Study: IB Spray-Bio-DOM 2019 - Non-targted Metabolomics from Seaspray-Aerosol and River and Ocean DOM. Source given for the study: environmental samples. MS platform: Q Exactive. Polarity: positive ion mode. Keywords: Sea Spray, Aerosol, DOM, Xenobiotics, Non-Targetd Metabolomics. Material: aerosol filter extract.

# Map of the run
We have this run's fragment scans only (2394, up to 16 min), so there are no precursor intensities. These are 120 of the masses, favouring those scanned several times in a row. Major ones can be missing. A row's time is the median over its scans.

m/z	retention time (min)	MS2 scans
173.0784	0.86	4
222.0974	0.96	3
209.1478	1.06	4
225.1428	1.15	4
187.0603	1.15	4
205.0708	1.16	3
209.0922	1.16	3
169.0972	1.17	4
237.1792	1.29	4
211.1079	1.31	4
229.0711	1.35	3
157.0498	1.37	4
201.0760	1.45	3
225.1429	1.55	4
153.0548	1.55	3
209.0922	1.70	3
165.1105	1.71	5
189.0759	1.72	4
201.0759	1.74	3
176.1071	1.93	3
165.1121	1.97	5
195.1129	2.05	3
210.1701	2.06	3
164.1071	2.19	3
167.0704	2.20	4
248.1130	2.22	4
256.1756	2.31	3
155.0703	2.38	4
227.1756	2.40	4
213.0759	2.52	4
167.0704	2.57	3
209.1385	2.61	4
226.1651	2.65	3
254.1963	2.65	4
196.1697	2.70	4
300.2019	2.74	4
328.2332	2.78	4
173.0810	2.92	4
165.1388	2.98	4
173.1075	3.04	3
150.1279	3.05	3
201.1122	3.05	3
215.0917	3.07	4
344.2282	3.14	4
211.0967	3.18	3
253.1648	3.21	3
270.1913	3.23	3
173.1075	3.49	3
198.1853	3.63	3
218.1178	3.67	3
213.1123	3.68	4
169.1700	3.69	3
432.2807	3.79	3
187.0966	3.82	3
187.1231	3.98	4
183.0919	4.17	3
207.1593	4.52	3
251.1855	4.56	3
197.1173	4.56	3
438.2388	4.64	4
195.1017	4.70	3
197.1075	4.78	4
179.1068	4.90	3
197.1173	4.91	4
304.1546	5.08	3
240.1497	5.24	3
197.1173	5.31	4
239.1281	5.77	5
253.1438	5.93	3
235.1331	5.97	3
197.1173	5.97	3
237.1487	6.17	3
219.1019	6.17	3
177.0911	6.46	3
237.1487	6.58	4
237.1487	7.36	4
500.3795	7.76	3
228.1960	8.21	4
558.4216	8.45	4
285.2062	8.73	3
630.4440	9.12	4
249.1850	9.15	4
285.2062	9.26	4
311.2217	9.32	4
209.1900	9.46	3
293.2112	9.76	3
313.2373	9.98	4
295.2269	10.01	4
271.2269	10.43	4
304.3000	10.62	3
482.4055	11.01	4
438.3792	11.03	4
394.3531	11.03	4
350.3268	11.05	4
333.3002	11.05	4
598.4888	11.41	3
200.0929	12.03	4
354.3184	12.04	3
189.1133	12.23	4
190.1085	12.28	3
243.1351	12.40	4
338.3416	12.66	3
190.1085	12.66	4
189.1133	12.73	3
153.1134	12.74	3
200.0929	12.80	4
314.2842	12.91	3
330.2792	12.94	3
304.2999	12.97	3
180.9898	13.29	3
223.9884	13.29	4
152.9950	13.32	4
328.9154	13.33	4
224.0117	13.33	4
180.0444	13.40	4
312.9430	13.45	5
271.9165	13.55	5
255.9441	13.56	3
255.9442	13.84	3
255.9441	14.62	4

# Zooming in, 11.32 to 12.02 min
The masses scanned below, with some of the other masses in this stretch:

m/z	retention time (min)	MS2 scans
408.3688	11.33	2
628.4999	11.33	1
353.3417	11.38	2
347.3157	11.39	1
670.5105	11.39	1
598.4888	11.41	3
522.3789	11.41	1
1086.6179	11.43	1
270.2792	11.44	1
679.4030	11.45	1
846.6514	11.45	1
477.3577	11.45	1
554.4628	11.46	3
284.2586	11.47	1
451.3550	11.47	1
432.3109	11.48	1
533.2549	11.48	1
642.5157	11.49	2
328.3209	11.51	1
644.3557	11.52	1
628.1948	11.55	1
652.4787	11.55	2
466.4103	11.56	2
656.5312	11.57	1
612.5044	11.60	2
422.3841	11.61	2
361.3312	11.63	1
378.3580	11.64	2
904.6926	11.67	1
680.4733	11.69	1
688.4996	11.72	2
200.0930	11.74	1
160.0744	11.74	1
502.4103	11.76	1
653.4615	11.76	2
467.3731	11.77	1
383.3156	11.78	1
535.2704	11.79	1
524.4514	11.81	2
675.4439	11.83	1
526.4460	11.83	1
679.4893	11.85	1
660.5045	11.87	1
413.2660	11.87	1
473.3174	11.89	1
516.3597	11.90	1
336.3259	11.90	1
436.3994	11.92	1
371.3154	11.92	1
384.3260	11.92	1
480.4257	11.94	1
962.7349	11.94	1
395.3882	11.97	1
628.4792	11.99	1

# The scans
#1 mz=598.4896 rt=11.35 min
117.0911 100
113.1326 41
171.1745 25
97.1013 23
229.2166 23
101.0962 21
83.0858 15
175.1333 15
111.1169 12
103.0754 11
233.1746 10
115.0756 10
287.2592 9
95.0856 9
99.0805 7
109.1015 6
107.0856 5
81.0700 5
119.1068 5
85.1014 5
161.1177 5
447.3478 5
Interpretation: Likely formula C31H64O9 ([M+NH4]+, ion C31H68NO9+). (p = 0.93). Likely class: Organooxygen compounds.
Peak formulas, by exact mass:
81.0700: C6H9+
83.0858: C6H11+
85.1014: C6H13+
95.0856: C7H11+
97.1013: C7H13+
99.0805: C6H11O+
101.0962: C6H13O+
103.0754: C5H11O2+
107.0856: C8H11+
109.1015: C8H13+
111.1169: C8H15+
113.1326: C8H17+
115.0756: C6H11O2+
117.0911: C6H13O2+
119.1068: C6H15O2+
161.1177: C8H17O3+
171.1745: C11H23O+
175.1333: C9H19O3+
229.2166: C14H29O2+
233.1746: C12H25O4+
287.2592: C17H35O3+

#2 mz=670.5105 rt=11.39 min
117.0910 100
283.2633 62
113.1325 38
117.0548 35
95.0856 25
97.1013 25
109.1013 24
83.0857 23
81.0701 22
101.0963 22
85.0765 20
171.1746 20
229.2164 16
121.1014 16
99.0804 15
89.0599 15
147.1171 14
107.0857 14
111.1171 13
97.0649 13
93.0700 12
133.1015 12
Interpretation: Likely formula C34H68O11 ([M+NH4]+, ion C34H72NO11+). (p = 0.91).
Peak formulas, by exact mass:
81.0701: C6H9+
83.0857: C6H11+
89.0599: C4H9O2+
93.0700: C7H9+
95.0856: C7H11+
97.0649: C6H9O+
97.1013: C7H13+
99.0804: C6H11O+
101.0963: C6H13O+
107.0857: C8H11+
109.1013: C8H13+
111.1171: C8H15+
113.1325: C8H17+
117.0548: C5H9O3+
117.0910: C6H13O2+
147.1171: C11H15+
171.1746: C11H23O+
229.2164: C14H29O2+
283.2633: C18H35O2+

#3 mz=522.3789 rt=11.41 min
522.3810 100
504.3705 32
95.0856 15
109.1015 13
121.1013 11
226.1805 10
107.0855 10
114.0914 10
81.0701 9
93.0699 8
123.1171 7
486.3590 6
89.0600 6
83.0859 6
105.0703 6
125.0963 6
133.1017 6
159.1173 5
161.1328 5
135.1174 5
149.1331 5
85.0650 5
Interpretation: Likely formula C30H51NO6 ([M+H]+, ion C30H52NO6+). (p = 0.88).
Peak formulas, by exact mass:
81.0701: C6H9+
83.0859: C6H11+
85.0650: C5H9O+
93.0699: C7H9+
95.0856: C7H11+
105.0703: C8H9+
107.0855: C8H11+
109.1015: C8H13+
114.0914: C6H12NO+
123.1171: C9H15+
125.0963: C8H13O+
135.1174: C10H15+
149.1331: C11H17+
159.1173: C12H15+
161.1328: C12H17+
226.1805: C13H24NO2+
486.3590: C30H48NO4+
522.3810: C30H52NO6+ precursor

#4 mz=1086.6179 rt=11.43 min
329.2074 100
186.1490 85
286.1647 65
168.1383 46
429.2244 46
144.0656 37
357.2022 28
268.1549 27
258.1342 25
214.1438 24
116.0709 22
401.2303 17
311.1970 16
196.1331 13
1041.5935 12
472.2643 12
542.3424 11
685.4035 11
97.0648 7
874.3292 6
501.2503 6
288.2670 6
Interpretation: Likely formula C51H84N6O18 ([M+NH4]+, ion C51H88N7O18+). (p = 0.70).
Peak formulas, by exact mass:
97.0648: C6H9O+
116.0709: C5H10NO2+
144.0656: C6H10NO3+
168.1383: C10H18NO+
186.1490: C10H20NO2+
196.1331: C11H18NO2+
214.1438: C11H20NO3+
286.1647: C14H24NO5+
311.1970: C16H27N2O4+
329.2074: C16H29N2O5+
357.2022: C17H29N2O6+
401.2303: C20H29N6O3+

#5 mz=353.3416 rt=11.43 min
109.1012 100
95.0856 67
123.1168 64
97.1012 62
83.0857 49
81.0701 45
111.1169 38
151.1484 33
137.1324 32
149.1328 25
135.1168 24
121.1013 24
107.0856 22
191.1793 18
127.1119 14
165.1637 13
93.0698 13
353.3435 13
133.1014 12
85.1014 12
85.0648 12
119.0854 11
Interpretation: Likely formula C23H44O2 ([M+H]+, ion C23H45O2+). (p = 0.88).
Peak formulas, by exact mass:
81.0701: C6H9+
83.0857: C6H11+
85.0648: C5H9O+
85.1014: C6H13+
93.0698: C7H9+
95.0856: C7H11+
97.1012: C7H13+
107.0856: C8H11+
109.1012: C8H13+
111.1169: C8H15+
119.0854: C9H11+
123.1168: C9H15+
127.1119: C8H15O+
135.1168: C10H15+
137.1324: C10H17+
149.1328: C11H17+
151.1484: C11H19+
165.1637: C12H21+
191.1793: C14H23+
353.3435: C23H45O2+ precursor

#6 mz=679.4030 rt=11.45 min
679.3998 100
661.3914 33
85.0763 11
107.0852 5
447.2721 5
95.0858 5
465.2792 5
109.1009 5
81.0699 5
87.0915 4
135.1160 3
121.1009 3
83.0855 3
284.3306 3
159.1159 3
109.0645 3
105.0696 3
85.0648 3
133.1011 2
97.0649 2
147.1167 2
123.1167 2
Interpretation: [M+Na]+ of C35H60O11; a weak lead is Monensin B, COC(C(C)C(=O)O)C(C)C1OC2(CCC(C)(C3CCC(C)(C4OC(C5OC(O)(CO)C(C)CC5C)CC4C)O3)O2)CC(O)C1C or something close to it. (p = 0.52). Likely class: Fatty Acyls. This ion alone may not settle the call.
Peak formulas, by exact mass:
81.0699: C6H9+
83.0855: C6H11+
85.0648: C5H9O+
95.0858: C7H11+
97.0649: C6H9O+
105.0696: C8H9+
107.0852: C8H11+
109.0645: C7H9O+
109.1009: C8H13+
123.1167: C9H15+
135.1160: C10H15+
147.1167: C11H15+
447.2721: C24H40NaO6+
661.3914: C35H58NaO10+
679.3998: C35H60NaO11+ precursor

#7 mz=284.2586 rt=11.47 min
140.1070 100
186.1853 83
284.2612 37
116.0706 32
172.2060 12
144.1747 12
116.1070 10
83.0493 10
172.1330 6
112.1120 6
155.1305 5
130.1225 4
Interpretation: Likely formula C17H33NO2 ([M+H]+, ion C17H34NO2+). (p = 0.78).
Peak formulas, by exact mass:
83.0493: C5H7O+
112.1120: C7H14N+
116.0706: C5H10NO2+
116.1070: C6H14NO+
130.1225: C7H16NO+
140.1070: C8H14NO+
144.1747: C9H22N+
172.1330: C9H18NO2+
172.2060: C11H26N+
186.1853: C11H24NO+
284.2612: C17H34NO2+ precursor
Chance of each structure for C17H33NO2 [M+H]+:
0.45 2,2,6,6-tetramethyl-1-octoxypiperidin-4-one, CCCCCCCCON1C(C)(C)CC(=O)CC1(C)C
0.03 2,2,6,6-tetramethyl-1-octan-2-yloxypiperidin-4-one, CCCCCCC(C)ON1C(C)(C)CC(=O)CC1(C)C
0.52 something else

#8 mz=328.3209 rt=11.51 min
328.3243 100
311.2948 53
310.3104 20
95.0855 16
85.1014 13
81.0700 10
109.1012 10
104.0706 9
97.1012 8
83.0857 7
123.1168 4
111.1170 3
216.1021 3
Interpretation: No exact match. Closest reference: Heptadecanoyl Ethanolamide, CCCCCCCCCCCCCCCCC(=O)NCCO ([M+H]+ 314.3054), shifted by +14.0157 (+CH2). Formula C20H41NO2, [M+H]+. Likely change: one more CH2 (methylated form or homolog). The link is tentative.
Peak formulas, by exact mass:
81.0700: C6H9+
83.0857: C6H11+
85.1014: C6H13+
95.0855: C7H11+
97.1012: C7H13+
104.0706: C4H10NO2+
109.1012: C8H13+
111.1170: C8H15+
123.1168: C9H15+
310.3104: C20H40NO+
311.2948: C20H39O2+
328.3243: C20H42NO2+ precursor

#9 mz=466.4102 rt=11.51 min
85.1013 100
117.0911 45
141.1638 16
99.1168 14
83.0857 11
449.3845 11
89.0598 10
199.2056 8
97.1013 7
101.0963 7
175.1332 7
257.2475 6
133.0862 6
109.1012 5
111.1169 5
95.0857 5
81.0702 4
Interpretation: Likely formula C25H52O6 ([M+NH4]+, ion C25H56NO6+). (p = 0.96). Likely class: Organooxygen compounds.
Peak formulas, by exact mass:
81.0702: C6H9+
83.0857: C6H11+
85.1013: C6H13+
95.0857: C7H11+
97.1013: C7H13+
99.1168: C7H15+
101.0963: C6H13O+
109.1012: C8H13+
111.1169: C8H15+
117.0911: C6H13O2+
141.1638: C10H21+
175.1332: C9H19O3+
199.2056: C13H27O+
449.3845: C25H53O6+
Chance of each structure for C25H52O6 [M+NH4]+:
0.19 CCCCCCCCCCOCC(C)OCC(C)OCC(C)OCC(C)OCC(C)O (in silico)
0.04 CCCCCCCCCCOC(C)COC(C)COC(C)COC(C)COC(C)CO
0.77 something else

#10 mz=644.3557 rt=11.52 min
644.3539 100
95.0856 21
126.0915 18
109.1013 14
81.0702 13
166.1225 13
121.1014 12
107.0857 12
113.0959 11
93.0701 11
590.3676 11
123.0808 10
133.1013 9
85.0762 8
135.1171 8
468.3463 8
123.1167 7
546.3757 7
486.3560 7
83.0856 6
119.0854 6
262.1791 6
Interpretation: By mass alone: 166.1225 C10H16NO+, 135.1171 C10H15+, 126.0915 C7H12NO+, 123.1167 C9H15+, 119.0854 C9H11+, 113.0959 C7H13O+, 109.1013 C8H13+, 107.0857 C8H11+, 95.0856 C7H11+, 93.0701 C7H9+, 85.0762 C4H9N2+, 83.0856 C6H11+, 81.0702 C6H9+.

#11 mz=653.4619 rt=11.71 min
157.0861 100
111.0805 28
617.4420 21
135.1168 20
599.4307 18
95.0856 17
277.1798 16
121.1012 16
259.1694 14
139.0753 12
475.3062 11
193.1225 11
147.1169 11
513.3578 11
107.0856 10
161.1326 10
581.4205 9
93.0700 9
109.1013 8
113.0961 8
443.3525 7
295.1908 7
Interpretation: Composition C37H65O9+; not identified further. (p = 0.98).
Peak formulas, by exact mass:
93.0700: C7H9+
95.0856: C7H11+
107.0856: C8H11+
109.1013: C8H13+
111.0805: C7H11O+
113.0961: C7H13O+
135.1168: C10H15+
139.0753: C8H11O2+
147.1169: C11H15+
157.0861: C8H13O3+
161.1326: C12H17+
193.1225: C12H17O2+
259.1694: C17H23O2+
277.1798: C17H25O3+
295.1908: C17H27O4+
443.3525: C29H47O3+
581.4205: C37H57O5+
599.4307: C37H59O6+
617.4420: C37H61O7+

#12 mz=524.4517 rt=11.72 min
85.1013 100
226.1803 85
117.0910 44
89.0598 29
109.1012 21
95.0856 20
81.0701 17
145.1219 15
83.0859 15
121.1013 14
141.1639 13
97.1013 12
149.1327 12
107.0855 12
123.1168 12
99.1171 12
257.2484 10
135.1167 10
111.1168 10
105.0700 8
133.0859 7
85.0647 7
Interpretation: Composition C28H62NO7+; not identified further. (p = 0.99). Likely class: Organooxygen compounds.
Peak formulas, by exact mass:
81.0701: C6H9+
83.0859: C6H11+
85.0647: C5H9O+
85.1013: C6H13+
95.0856: C7H11+
97.1013: C7H13+
99.1171: C7H15+
105.0700: C8H9+
107.0855: C8H11+
109.1012: C8H13+
111.1168: C8H15+
117.0910: C6H13O2+
123.1168: C9H15+
135.1167: C10H15+
141.1639: C10H21+
145.1219: C8H17O2+
149.1327: C11H17+
226.1803: C13H24NO2+
257.2484: C16H33O2+

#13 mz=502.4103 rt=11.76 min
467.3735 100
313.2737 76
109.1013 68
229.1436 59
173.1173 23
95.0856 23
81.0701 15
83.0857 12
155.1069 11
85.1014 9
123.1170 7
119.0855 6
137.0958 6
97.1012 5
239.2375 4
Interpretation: Composition C28H56NO6+; not identified further. (p = 1.00). Likely class: Glycerolipids.
Peak formulas, by exact mass:
81.0701: C6H9+
83.0857: C6H11+
85.1014: C6H13+
95.0856: C7H11+
97.1012: C7H13+
109.1013: C8H13+
119.0855: C9H11+
123.1170: C9H15+
137.0958: C9H13O+
155.1069: C9H15O2+
173.1173: C9H17O3+
229.1436: C12H21O4+
239.2375: C16H31O+
313.2737: C19H37O3+
467.3735: C28H51O5+

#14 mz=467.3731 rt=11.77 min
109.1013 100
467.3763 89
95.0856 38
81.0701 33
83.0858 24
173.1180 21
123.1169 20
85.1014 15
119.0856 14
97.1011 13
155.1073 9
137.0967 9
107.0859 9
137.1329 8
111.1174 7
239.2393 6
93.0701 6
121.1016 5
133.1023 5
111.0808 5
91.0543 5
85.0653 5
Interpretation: Tentative formulas, best first: C28H51O5+, score 0.80. If right, neutral C28H50O5, [M+H]+. Under C28H51O5+: fragment formulas: 173.1180 C9H17O3+, 155.1073 C9H15O2+, 137.1329 C10H17+, 137.0967 C9H13O+, 123.1169 C9H15+, 119.0856 C9H11+, 111.1174 C8H15+, 111.0808 C7H11O+, 109.1013 C8H13+, 107.0859 C8H11+, 97.1011 C7H13+, 95.0856 C7H11+, 93.0701 C7H9+, 91.0543 C7H7+, 85.1014 C6H13+, 85.0653 C5H9O+, 83.0858 C6H11+, 81.0701 C6H9+.

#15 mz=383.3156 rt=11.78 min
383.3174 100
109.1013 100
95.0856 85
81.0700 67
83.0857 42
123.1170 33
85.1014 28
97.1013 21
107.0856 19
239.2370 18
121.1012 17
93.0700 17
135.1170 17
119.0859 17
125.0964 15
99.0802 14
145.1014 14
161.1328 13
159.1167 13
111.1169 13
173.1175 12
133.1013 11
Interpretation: Composition C23H43O4+; not identified further. (p = 1.00).
Peak formulas, by exact mass:
81.0700: C6H9+
83.0857: C6H11+
85.1014: C6H13+
93.0700: C7H9+
95.0856: C7H11+
97.1013: C7H13+
99.0802: C6H11O+
107.0856: C8H11+
109.1013: C8H13+
111.1169: C8H15+
119.0859: C9H11+
123.1170: C9H15+
125.0964: C8H13O+
135.1170: C10H15+
145.1014: C11H13+
159.1167: C12H15+
161.1328: C12H17+
173.1175: C9H17O3+
239.2370: C16H31O+
383.3174: C23H43O4+ precursor

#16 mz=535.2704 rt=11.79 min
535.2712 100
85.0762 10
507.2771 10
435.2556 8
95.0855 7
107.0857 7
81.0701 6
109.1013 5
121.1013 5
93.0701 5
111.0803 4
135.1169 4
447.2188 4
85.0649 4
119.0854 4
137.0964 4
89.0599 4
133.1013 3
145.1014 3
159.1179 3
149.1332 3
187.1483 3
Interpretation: By mass alone: 145.1014 C11H13+, 137.0964 C9H13O+, 135.1169 C10H15+, 119.0854 C9H11+, 111.0803 C7H11O+, 109.1013 C8H13+, 107.0857 C8H11+, 95.0855 C7H11+, 93.0701 C7H9+, 89.0599 C4H9O2+, 85.0762 C4H9N2+, 85.0649 C5H9O+, 81.0701 C6H9+.

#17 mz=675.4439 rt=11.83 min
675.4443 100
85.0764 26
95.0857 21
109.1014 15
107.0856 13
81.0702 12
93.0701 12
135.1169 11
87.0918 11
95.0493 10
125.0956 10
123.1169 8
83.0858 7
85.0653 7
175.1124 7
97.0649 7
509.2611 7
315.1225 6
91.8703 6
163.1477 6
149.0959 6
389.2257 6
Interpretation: Likely formula C37H64O9 ([M+Na]+, ion C37H64NaO9+). This ion alone may not settle the call. (p = 0.72).
Peak formulas, by exact mass:
81.0702: C6H9+
83.0858: C6H11+
85.0653: C5H9O+
93.0701: C7H9+
95.0493: C6H7O+
95.0857: C7H11+
97.0649: C6H9O+
107.0856: C8H11+
109.1014: C8H13+
123.1169: C9H15+
125.0956: C8H13O+
135.1169: C10H15+
149.0959: C10H13O+
163.1477: C12H19+
175.1124: C12H15O+
315.1225: C18H19O5+
675.4443: C37H64NaO9+ precursor

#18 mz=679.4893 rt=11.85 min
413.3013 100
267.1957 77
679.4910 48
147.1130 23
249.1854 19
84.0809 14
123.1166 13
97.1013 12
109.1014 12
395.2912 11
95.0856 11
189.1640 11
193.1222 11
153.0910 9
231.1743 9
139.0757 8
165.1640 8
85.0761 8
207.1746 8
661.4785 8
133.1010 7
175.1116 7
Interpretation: Ion C38H67N2O8+; neutral C38H66N2O8, RDBE 7; structure open.
Peak formulas, by exact mass:
84.0809: C5H10N+
85.0761: C4H9N2+
95.0856: C7H11+
97.1013: C7H13+
109.1014: C8H13+
123.1166: C9H15+
139.0757: C8H11O2+
147.1130: C6H15N2O2+
153.0910: C9H13O2+
165.1640: C12H21+
175.1116: C12H15O+
189.1640: C14H21+
193.1222: C12H17O2+
207.1746: C14H23O+
231.1743: C16H23O+
249.1854: C16H25O2+
267.1957: C16H27O3+
395.2912: C22H39N2O4+
413.3013: C22H41N2O5+
661.4785: C38H65N2O7+
679.4910: C38H67N2O8+ precursor

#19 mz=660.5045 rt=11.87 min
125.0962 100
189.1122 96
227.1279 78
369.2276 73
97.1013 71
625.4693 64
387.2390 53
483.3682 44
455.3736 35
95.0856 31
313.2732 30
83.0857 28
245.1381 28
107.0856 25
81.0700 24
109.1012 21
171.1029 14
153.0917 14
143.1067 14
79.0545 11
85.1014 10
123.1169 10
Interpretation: Tentative composition C36H70NO9+.
Peak formulas, by exact mass:
79.0545: C6H7+
81.0700: C6H9+
83.0857: C6H11+
85.1014: C6H13+
95.0856: C7H11+
97.1013: C7H13+
107.0856: C8H11+
109.1012: C8H13+
123.1169: C9H15+
125.0962: C8H13O+
143.1067: C8H15O2+
153.0917: C9H13O2+
189.1122: C9H17O4+
227.1279: C12H19O4+
245.1381: C12H21O5+
313.2732: C19H37O3+
387.2390: C20H35O7+
455.3736: C27H51O5+
483.3682: C28H51O6+
625.4693: C36H65O8+

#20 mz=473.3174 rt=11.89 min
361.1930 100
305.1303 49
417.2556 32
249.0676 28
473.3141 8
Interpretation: Likely formula C29H45O3P ([M+H]+, ion C29H46O3P+). (p = 0.93). Likely class: Benzene and substituted derivatives.
Peak formulas, by exact mass:
249.0676: C13H14O3P+
305.1303: C17H22O3P+
361.1930: C21H30O3P+
417.2556: C25H38O3P+
473.3141: C29H46O3P+ precursor
Chance of each structure for C29H45O3P [M+H]+:
0.25 CC(C)(C)c1ccc(OP(C)(=O)Oc2ccc(C(C)(C)C)cc2C(C)(C)C)c(C(C)(C)C)c1
0.14 bis(2,4-ditert-butylphenyl) methyl phosphite, COP(Oc1ccc(C(C)(C)C)cc1C(C)(C)C)Oc1ccc(C(C)(C)C)cc1C(C)(C)C
0.11 Cc1cc(C(C)(C)C)c(OP(O)Oc2ccc(C(C)(C)C)cc2C(C)(C)C)c(C(C)(C)C)c1
0.50 something else

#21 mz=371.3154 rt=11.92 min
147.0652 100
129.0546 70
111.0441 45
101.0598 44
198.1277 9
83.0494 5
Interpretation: [M+H]+ of C22H42O4, probably Di(2-ethylhexyl) adipate, CCCCC(CC)COC(=O)CCCCC(=O)OCC(CC)CCCC. (p = 0.86). Likely class: Fatty Acyls.
Peak formulas, by exact mass:
83.0494: C5H7O+
101.0598: C5H9O2+
111.0441: C6H7O2+
129.0546: C6H9O3+
147.0652: C6H11O4+
Chance of each structure for C22H42O4 [M+H]+:
0.86 Di(2-ethylhexyl) adipate, CCCCC(CC)COC(=O)CCCCC(=O)OCC(CC)CCCC
0.14 something else

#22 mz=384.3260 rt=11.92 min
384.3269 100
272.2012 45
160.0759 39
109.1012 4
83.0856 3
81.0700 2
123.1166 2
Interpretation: Composition C26H42NO+; not identified further. (p = 0.97).
Peak formulas, by exact mass:
81.0700: C6H9+
83.0856: C6H11+
109.1012: C8H13+
123.1166: C9H15+
160.0759: C10H10NO+
272.2012: C18H26NO+
384.3269: C26H42NO+ precursor

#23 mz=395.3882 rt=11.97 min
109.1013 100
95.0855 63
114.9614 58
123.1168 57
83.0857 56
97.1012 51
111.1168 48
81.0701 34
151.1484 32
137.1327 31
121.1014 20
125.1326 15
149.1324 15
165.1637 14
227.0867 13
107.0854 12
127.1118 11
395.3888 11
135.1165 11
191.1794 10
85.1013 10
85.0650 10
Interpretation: Composition C26H51O2+; not identified further. (p = 1.00).
Peak formulas, by exact mass:
81.0701: C6H9+
83.0857: C6H11+
85.0650: C5H9O+
85.1013: C6H13+
95.0855: C7H11+
97.1012: C7H13+
107.0854: C8H11+
109.1013: C8H13+
111.1168: C8H15+
123.1168: C9H15+
125.1326: C9H17+
127.1118: C8H15O+
135.1165: C10H15+
137.1327: C10H17+
149.1324: C11H17+
151.1484: C11H19+
165.1637: C12H21+
191.1794: C14H23+
395.3888: C26H51O2+ precursor

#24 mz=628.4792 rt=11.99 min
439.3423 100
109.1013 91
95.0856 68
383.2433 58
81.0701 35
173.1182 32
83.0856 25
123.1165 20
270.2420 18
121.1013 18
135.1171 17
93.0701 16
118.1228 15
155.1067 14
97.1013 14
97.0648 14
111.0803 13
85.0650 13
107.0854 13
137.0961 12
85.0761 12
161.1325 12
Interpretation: Tentative formulas, best first: C35H66NO8+, score 0.63. Under C35H66NO8+: peaks explained: 439.3423 C26H47O5+, 383.2433 C21H35O6+, 270.2420 C16H32NO2+, 173.1182 C9H17O3+, 161.1325 C12H17+, 155.1067 C9H15O2+, 137.0961 C9H13O+, 135.1171 C10H15+, 123.1165 C9H15+, 111.0803 C7H11O+, 109.1013 C8H13+, 107.0854 C8H11+, 97.1013 C7H13+, 97.0648 C6H9O+, 95.0856 C7H11+, 93.0701 C7H9+, 85.0650 C5H9O+, 83.0856 C6H11+, 81.0701 C6H9+.

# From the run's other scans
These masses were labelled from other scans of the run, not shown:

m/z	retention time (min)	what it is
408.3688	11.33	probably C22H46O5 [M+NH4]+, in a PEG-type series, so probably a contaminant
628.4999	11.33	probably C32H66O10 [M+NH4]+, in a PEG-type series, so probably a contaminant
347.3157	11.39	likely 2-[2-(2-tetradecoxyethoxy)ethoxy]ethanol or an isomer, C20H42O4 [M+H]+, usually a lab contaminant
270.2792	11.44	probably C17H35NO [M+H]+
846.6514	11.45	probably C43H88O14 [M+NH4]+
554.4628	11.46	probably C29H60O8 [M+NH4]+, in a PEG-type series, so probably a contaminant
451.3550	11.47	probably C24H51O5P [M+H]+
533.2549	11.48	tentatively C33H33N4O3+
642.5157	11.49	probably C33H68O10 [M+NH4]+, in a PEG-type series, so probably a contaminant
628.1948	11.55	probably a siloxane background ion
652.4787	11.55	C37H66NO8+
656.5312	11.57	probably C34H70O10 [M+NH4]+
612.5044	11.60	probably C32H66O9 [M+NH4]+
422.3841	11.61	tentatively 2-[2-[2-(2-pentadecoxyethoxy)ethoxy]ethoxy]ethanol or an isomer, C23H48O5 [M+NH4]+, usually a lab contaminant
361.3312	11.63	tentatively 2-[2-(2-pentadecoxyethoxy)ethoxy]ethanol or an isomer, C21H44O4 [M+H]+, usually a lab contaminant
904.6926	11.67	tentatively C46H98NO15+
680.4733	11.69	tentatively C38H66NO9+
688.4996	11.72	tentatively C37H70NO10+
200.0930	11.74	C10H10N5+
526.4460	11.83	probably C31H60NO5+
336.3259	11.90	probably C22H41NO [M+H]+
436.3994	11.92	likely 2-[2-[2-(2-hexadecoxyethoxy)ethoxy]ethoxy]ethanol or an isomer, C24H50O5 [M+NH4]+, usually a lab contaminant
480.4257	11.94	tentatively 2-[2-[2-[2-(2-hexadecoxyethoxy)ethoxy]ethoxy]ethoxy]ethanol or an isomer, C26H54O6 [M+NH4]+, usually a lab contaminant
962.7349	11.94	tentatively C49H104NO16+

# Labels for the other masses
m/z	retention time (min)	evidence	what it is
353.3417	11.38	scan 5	probably C23H44O2 [M+H]+
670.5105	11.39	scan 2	probably C34H68O11 [M+NH4]+
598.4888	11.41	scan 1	probably C31H64O9 [M+NH4]+, in a PEG-type series, so probably a contaminant
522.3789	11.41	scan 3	probably C30H51NO6 [M+H]+
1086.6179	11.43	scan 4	probably C51H84N6O18 [M+NH4]+
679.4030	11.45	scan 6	tentatively Monensin B or an isomer, C35H60O11 [M+Na]+
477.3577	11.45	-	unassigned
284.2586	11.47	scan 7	probably C17H33NO2 [M+H]+
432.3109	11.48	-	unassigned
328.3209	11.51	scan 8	probably C20H41NO2 [M+H]+
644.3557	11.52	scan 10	unassigned
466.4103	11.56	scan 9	probably C25H52O6 [M+NH4]+, in a PEG-type series, so probably a contaminant
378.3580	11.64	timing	probably [M+NH4]+ of the molecule that gives 361.3312 (tentatively 2-[2-(2-pentadecoxyethoxy)ethoxy]ethanol or an isomer), usually a lab contaminant
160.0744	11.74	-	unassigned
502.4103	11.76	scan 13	C28H56NO6+
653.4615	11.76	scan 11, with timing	probably [M+H]+ of the molecule that gives 675.4439 (C37H64O9)
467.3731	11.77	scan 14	unassigned
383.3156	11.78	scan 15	C23H43O4+
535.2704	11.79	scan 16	unassigned
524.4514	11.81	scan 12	C28H62NO7+
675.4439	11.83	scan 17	probably C37H64O9 [M+Na]+
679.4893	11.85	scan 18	C38H67N2O8+
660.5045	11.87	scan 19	tentatively C36H70NO9+
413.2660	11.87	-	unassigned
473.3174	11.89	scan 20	probably C29H45O3P [M+H]+
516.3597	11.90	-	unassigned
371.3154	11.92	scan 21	likely Di(2-ethylhexyl) adipate, C22H42O4 [M+H]+, usually a lab contaminant
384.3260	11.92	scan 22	C26H42NO+
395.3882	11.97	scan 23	C26H51O2+
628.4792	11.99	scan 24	unassigned

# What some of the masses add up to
- At 11.63 min, 2 masses probably come from one molecule, tentatively 2-[2-(2-pentadecoxyethoxy)ethoxy]ethanol or an isomer (C21H44O4), usually a lab contaminant: 361.3312 [M+H]+ and 378.3580 [M+NH4]+.
- At 11.83 min, 2 masses probably come from one molecule, C37H64O9: 675.4439 [M+Na]+ and 653.4615 [M+H]+.